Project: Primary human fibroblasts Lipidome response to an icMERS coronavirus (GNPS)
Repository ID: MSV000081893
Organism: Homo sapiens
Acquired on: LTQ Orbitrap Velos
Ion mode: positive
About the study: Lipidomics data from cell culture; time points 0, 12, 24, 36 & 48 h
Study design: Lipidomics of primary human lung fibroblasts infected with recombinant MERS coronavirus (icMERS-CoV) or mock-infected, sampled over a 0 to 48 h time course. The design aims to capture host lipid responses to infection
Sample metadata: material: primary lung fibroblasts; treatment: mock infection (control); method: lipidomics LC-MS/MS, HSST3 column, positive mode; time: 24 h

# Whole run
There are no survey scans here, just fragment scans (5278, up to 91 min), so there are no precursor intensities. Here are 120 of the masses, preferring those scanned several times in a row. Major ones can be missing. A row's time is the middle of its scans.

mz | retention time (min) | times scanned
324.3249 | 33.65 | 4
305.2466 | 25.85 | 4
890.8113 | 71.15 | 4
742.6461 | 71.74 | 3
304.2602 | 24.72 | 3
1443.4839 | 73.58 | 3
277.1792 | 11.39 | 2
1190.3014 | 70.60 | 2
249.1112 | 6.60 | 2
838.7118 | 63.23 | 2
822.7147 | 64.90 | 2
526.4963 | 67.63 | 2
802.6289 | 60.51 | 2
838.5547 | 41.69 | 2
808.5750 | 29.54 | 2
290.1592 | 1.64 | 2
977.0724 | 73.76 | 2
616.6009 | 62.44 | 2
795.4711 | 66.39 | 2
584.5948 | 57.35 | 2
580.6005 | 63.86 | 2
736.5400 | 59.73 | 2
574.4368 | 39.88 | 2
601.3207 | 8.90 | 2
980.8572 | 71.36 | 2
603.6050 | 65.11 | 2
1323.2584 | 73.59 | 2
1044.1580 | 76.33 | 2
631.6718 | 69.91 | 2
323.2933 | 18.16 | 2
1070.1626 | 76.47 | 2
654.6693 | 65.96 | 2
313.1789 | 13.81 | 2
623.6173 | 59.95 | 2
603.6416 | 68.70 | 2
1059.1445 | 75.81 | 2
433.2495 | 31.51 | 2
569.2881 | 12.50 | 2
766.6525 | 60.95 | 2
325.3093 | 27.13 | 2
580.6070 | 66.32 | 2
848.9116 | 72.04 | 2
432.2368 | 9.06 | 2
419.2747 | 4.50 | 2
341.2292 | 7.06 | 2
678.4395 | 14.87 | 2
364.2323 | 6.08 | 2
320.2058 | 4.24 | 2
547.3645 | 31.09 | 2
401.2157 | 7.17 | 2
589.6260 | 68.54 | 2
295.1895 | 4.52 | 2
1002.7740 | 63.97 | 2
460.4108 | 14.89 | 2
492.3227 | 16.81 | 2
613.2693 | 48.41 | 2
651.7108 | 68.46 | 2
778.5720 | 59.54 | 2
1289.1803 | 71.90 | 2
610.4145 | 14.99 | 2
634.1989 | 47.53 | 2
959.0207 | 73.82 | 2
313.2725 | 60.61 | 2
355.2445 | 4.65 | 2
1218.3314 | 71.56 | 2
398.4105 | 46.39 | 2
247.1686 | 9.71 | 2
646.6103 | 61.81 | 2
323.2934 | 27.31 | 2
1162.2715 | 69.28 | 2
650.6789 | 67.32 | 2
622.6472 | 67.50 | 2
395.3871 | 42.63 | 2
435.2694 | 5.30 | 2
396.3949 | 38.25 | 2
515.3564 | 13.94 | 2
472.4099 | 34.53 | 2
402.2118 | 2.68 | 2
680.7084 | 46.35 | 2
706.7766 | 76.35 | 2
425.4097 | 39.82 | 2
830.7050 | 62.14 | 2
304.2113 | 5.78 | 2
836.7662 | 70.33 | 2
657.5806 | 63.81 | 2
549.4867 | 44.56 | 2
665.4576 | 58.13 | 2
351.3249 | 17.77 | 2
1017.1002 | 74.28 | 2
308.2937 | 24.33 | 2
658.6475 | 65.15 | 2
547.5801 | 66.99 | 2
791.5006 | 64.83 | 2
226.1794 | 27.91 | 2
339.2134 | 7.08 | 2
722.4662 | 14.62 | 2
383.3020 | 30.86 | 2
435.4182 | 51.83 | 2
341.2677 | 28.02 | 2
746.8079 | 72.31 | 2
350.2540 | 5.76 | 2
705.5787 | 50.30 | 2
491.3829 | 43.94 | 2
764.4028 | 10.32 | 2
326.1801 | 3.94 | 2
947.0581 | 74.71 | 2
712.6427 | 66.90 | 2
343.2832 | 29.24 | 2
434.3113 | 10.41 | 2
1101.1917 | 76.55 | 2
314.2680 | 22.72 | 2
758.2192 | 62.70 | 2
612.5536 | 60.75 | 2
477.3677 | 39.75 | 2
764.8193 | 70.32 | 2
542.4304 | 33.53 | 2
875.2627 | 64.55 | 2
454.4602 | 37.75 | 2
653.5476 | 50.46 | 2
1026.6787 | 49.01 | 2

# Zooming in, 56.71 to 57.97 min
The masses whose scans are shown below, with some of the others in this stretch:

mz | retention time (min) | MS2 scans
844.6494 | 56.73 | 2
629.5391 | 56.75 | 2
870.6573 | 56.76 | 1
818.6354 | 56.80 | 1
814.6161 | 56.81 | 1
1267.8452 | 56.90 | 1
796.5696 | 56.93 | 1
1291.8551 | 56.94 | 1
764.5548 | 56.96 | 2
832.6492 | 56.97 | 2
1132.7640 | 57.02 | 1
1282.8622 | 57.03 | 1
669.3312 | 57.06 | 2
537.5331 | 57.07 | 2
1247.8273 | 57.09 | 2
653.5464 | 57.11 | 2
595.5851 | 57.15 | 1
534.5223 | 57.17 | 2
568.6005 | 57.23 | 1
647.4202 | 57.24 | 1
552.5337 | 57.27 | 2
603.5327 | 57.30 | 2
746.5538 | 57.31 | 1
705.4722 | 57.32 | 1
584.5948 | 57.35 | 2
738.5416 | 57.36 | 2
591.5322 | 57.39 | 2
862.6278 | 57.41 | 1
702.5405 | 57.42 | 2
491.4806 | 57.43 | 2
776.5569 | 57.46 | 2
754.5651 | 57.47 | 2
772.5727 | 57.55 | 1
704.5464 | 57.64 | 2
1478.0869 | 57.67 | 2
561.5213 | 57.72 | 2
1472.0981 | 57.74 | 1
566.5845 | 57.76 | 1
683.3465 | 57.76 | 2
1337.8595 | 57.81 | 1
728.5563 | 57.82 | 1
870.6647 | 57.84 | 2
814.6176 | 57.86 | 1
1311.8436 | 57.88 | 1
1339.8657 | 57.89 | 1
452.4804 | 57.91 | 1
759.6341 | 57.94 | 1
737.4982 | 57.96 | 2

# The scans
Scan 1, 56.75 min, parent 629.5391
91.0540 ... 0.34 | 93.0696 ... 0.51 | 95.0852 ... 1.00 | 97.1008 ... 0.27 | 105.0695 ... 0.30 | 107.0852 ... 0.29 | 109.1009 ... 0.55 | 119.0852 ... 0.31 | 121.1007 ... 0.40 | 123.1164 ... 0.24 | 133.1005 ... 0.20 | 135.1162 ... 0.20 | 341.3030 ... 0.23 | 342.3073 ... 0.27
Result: Best ion formula, uncertain: C41H71O4+. The selected precursor is its M+2 isotope peak.

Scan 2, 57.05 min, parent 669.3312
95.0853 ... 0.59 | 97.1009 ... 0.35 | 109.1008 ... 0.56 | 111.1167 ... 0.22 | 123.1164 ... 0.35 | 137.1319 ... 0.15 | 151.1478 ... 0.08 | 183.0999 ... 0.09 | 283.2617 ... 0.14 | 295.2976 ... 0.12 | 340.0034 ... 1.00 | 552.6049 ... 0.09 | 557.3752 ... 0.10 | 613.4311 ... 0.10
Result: Small ions: 123.1164 C9H15+, 111.1167 C8H15+, 109.1008 C8H13+, 97.1009 C7H13+, 95.0853 C7H11+. Formula: undetermined. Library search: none.

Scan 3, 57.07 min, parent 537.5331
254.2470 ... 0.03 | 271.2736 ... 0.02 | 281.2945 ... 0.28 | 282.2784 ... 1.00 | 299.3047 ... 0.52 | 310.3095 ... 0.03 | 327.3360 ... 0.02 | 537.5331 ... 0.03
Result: Likely formula C34H68N2O2 ([M+H]+, ion C34H69N2O2+). Likely class: Fatty Acyls.

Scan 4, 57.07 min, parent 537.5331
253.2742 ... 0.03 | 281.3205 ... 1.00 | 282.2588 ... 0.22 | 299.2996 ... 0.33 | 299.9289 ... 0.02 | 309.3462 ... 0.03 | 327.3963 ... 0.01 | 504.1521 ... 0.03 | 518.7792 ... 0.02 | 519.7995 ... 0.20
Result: Tentatively N-[2-(hexadecanoylamino)ethyl]hexadecanamide, CCCCCCCCCCCCCCCC(=O)NCCNC(=O)CCCCCCCCCCCCCCC or a related isomer (C34H68N2O2, [M+H]+). Likely class: Fatty Acyls. A better scan would help confirm this.

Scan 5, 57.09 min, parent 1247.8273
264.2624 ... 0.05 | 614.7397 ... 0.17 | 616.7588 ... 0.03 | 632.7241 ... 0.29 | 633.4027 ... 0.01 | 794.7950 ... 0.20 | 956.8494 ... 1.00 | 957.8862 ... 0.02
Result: Likely formula C65H120N2O21 ([M+H-H2O]+, ion C65H119N2O20+). Likely class: Sphingolipids. A better scan would help confirm this.
Candidates for C65H120N2O21 [M+H-H2O]+, with the chance of each: GM3 d18:1/24:0, CCCCCCCCCCCCCC=CC(O)C(COC1OC(CO)C(OC2OC(CO)C(O)C(OC3(C(=O)O)CC(O)C(NC(C)=O)C(C(O)C(O)CO)O3)C2O)C(O)C1O)NC(=O)CCCCCCCCCCCCCCCCCCCCCCC 0.43 | other 0.57

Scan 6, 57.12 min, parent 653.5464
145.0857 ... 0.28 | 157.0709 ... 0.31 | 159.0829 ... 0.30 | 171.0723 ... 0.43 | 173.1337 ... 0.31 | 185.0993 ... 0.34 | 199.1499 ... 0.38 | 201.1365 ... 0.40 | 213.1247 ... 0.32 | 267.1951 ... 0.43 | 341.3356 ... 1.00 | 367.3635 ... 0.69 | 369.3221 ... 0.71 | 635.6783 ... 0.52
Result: The ion is C43H73O4+. A better scan would help confirm this. Some main peaks are unassigned, so the spectrum may be mixed.

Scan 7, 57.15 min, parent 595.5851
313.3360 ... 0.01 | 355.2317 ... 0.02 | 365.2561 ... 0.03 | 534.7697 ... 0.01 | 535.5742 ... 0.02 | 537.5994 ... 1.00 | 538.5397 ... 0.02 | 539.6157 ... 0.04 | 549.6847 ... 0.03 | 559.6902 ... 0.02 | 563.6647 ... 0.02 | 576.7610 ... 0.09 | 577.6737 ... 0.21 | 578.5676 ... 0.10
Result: Reads as inorganic or metal-containing ion.

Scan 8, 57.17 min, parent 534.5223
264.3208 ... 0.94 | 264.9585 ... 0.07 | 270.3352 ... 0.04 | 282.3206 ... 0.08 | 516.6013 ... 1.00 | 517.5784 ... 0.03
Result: The ion is C35H68NO2+. A better scan would help confirm this. Some main peaks are unassigned, so the spectrum may be mixed.

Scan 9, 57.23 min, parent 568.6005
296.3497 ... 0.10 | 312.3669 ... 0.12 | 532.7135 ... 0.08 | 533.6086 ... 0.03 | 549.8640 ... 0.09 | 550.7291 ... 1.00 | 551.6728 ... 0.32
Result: The ion is C37H78NO2+. A better scan would help confirm this.

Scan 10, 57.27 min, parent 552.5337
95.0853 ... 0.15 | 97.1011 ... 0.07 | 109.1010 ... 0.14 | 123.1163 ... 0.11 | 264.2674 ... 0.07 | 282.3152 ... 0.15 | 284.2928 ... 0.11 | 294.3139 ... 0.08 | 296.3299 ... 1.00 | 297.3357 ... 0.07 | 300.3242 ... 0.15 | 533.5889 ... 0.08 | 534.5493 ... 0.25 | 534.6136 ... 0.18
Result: Fragments: 300.3242 C19H42NO+, 296.3299 C20H42N+, 284.2928 C18H38NO+, 282.3152 C19H40N+, 109.1010 C8H13+, 95.0853 C7H11+. Tentatively the lipid Cer 35:1;O2 (C35H69NO3, [M+H]+).

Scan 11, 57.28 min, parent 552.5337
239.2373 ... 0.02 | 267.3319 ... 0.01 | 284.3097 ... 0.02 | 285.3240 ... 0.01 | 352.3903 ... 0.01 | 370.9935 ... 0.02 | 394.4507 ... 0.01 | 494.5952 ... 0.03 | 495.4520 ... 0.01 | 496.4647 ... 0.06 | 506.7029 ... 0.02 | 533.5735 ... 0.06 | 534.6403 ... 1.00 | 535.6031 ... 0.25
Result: Best ion formula, uncertain: C35H70NO3+. A better scan would help confirm this.

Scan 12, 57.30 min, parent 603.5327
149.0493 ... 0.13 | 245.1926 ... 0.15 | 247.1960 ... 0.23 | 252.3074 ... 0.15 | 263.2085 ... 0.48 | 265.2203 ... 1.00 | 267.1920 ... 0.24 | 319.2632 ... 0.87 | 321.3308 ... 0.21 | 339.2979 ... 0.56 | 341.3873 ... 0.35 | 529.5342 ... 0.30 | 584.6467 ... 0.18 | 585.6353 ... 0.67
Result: Precursor loses C2H2O3 to 529.5342. Best ion formula, uncertain: C39H71O4+. Some main peaks are unassigned, so the spectrum may be mixed.

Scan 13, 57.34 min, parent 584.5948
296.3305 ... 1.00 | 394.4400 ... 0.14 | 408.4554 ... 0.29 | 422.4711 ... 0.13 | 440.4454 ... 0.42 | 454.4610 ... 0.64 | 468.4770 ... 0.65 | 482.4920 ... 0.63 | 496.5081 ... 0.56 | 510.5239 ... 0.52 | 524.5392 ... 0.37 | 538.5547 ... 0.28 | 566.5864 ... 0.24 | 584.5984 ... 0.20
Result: Precursor loses H2O to 566.5864, C2H6O to 538.5547. Fragment formulas: 510.5239 C33H68NO2+, 496.5081 C32H66NO2+, 482.4920 C31H64NO2+, 468.4770 C30H62NO2+, 454.4610 C29H60NO2+, 296.3305 C20H42N+. Best ion formula, uncertain: C37H78NO3+.

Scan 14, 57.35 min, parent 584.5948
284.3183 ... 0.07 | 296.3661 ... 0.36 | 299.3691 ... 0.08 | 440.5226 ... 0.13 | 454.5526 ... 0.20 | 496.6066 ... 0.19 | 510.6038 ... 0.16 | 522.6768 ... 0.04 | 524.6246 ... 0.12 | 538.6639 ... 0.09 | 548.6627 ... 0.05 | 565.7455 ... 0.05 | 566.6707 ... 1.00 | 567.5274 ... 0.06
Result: Reads as inorganic or metal-containing ion.

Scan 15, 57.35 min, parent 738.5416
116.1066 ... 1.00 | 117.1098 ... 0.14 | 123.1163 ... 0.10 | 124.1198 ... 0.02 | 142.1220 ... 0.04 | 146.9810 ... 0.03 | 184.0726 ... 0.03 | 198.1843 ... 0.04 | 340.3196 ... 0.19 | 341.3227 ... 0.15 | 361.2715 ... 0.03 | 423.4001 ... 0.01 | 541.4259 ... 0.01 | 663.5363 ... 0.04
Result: Best ion formula, uncertain: C42H77NO7P+. Likely class: Glycerophospholipids. A better scan would help confirm this.

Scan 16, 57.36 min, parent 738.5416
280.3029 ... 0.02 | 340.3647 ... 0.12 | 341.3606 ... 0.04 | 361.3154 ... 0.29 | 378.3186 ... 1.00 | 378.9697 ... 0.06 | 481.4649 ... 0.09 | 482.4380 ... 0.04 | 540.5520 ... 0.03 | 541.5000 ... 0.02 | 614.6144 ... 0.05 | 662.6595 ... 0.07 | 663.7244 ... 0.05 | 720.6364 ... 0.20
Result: Best ion formula, uncertain: C42H77NO7P+. A better scan would help confirm this.

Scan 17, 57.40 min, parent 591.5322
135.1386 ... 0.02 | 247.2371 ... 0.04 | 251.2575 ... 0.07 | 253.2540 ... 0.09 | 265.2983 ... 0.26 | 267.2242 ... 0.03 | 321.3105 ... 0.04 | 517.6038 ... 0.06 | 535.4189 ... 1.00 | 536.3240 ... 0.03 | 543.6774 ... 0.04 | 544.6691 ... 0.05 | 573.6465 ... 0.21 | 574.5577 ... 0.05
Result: Best ion formula, uncertain: C38H71O4+. A better scan would help confirm this. Some main peaks are unassigned, so the spectrum may be mixed.

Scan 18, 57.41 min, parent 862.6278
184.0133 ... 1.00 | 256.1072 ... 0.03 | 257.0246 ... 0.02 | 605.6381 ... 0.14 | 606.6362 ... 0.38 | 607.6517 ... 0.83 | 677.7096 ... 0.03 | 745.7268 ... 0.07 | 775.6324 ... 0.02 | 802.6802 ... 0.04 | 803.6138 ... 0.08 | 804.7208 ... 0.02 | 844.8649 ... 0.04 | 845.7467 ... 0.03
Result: Best ion formula, uncertain: C50H89NO8P+. A better scan would help confirm this.

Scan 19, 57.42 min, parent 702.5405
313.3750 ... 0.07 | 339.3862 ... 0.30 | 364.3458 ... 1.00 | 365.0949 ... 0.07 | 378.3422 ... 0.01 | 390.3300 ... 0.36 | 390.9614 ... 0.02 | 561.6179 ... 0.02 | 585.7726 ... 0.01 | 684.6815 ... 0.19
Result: The ion is C39H77NO7P+. A better scan would help confirm this. Some main peaks are unassigned, so the spectrum may be mixed.

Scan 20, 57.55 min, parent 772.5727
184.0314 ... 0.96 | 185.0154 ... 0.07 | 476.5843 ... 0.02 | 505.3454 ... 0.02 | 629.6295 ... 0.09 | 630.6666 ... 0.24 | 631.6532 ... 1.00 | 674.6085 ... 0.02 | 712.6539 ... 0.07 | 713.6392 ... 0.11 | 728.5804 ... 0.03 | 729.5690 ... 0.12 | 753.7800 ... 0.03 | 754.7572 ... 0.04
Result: Precursor loses HNCO to 729.5690. Best ion formula, uncertain: C43H81NO8P+. The selected precursor is its M+2 isotope peak.

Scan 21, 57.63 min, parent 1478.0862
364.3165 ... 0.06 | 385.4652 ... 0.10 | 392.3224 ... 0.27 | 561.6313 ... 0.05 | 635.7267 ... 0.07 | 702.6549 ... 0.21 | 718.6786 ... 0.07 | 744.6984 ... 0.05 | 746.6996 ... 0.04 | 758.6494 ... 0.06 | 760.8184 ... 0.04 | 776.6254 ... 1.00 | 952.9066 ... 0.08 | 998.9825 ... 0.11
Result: Best ion formula, uncertain: C82H156N2NaO14P2+. Another ion of the same compound would help confirm this. Some main peaks are unassigned, so the spectrum may be mixed.

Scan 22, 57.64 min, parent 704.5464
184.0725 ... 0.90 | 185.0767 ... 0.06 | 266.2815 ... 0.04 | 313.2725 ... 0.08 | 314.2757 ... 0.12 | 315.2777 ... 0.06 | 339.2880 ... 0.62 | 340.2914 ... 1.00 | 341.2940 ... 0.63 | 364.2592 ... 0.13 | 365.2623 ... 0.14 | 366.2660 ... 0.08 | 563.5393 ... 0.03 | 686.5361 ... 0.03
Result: Best ion formula, uncertain: C39H77NO7P+. The selected precursor is its M+2 isotope peak.

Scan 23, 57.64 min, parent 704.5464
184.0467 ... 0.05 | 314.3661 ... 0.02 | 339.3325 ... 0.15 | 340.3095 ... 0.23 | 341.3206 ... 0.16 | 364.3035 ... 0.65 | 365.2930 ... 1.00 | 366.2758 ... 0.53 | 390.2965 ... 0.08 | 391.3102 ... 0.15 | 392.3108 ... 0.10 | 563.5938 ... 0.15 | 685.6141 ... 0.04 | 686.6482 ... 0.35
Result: Best ion formula, uncertain: C39H77NO7P+. The selected precursor is its M+2 isotope peak.

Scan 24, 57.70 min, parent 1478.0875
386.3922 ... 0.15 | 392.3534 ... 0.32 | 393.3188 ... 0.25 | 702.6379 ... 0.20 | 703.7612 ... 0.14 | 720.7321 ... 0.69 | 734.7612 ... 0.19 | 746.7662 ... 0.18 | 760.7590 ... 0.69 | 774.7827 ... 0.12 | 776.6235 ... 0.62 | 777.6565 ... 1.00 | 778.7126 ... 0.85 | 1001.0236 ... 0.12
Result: Best ion formula, uncertain: C82H156N2NaO14P2+. Another ion of the same compound would help confirm this. Some main peaks are unassigned, so the spectrum may be mixed.

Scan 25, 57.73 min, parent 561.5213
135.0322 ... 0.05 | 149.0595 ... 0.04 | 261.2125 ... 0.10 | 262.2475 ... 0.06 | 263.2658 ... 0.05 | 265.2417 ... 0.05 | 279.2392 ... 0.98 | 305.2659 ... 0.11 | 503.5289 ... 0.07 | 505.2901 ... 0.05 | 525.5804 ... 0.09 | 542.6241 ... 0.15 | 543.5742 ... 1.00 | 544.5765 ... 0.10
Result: Best ion formula, uncertain: C37H69O3+. A better scan would help confirm this. Some main peaks are unassigned, so the spectrum may be mixed.

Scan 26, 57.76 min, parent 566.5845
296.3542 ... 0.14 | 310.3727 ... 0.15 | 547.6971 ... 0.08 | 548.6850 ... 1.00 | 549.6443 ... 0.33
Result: Best ion formula, uncertain: C37H76NO2+.

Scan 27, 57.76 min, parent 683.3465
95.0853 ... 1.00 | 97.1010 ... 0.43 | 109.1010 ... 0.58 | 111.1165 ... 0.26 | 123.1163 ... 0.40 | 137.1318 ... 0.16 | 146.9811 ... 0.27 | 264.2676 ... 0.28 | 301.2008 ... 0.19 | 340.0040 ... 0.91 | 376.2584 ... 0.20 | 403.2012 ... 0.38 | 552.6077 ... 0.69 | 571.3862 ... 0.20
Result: Small ions: 123.1163 C9H15+, 111.1165 C8H15+, 109.1010 C8H13+, 97.1010 C7H13+, 95.0853 C7H11+. Formula: undetermined. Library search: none.

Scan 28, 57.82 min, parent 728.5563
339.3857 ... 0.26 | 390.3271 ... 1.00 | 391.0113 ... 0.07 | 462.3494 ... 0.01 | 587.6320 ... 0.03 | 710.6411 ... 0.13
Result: Best ion formula, uncertain: C41H79NO7P+.

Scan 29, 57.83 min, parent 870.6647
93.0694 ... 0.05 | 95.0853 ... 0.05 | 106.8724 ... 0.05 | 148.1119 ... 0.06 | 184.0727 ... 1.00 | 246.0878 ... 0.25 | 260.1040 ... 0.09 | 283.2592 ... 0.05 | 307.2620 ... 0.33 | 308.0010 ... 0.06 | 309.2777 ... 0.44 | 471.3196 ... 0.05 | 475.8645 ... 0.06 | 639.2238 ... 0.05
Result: Small ions: 148.1119 C10H14N+, 95.0853 C7H11+. Formula: undetermined. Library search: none.

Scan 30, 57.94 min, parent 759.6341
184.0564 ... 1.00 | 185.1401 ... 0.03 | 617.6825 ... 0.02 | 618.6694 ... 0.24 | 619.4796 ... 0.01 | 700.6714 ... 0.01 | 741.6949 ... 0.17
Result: Best ion formula, uncertain: C43H88N2O6P+. A better scan would help confirm this. Some main peaks are unassigned, so the spectrum may be mixed.

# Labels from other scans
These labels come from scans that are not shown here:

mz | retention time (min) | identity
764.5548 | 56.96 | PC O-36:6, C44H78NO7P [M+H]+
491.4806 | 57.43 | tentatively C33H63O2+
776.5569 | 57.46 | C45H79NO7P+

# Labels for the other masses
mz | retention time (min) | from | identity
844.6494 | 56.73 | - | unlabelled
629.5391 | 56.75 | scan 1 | perhaps an isotope peak of C41H71O4+
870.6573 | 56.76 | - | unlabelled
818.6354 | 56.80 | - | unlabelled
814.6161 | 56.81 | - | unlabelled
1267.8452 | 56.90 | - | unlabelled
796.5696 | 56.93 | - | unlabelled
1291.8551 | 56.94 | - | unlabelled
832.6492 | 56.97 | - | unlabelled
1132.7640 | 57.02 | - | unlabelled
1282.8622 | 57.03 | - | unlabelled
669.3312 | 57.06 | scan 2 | unlabelled
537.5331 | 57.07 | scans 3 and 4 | tentatively N-[2-(hexadecanoylamino)ethyl]hexadecanamide or an isomer, C34H68N2O2 [M+H]+, usually a lab contaminant
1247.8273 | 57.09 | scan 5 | probably C65H120N2O21 [M+H-H2O]+
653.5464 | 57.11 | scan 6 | probably C43H73O4+ (the spectrum may be mixed)
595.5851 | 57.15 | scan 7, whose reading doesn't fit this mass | unlabelled
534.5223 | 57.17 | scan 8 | probably C35H68NO2+ (the spectrum may be mixed)
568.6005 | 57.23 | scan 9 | probably C37H78NO2+
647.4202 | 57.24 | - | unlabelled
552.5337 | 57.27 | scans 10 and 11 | tentatively Cer 35:1;O2, C35H69NO3 [M+H]+
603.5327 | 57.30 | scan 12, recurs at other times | tentatively C39H71O4+ (the spectrum may be mixed) (perhaps background, or a peak's tail)
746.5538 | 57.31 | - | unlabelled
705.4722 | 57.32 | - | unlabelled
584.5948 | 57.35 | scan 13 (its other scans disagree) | tentatively C37H78NO3+
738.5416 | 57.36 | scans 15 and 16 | tentatively C42H77NO7P+
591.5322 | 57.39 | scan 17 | tentatively C38H71O4+ (the spectrum may be mixed)
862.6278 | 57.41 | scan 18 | tentatively C50H89NO8P+
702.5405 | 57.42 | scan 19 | probably C39H77NO7P+ (the spectrum may be mixed)
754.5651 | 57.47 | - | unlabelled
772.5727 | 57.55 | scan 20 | perhaps an isotope peak of C43H81NO8P+
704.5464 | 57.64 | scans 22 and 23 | perhaps an isotope peak of C39H77NO7P+
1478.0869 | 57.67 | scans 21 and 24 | tentatively C82H156N2NaO14P2+ (the spectrum may be mixed)
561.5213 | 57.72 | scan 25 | tentatively C37H69O3+ (the spectrum may be mixed)
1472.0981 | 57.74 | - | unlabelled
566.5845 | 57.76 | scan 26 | tentatively C37H76NO2+
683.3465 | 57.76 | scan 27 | unlabelled
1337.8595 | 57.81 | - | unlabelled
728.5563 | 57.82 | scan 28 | tentatively C41H79NO7P+
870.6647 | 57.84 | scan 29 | unlabelled
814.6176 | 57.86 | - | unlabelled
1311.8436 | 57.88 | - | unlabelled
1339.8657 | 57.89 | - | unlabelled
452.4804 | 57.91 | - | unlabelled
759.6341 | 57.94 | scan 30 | tentatively C43H88N2O6P+ (the spectrum may be mixed)
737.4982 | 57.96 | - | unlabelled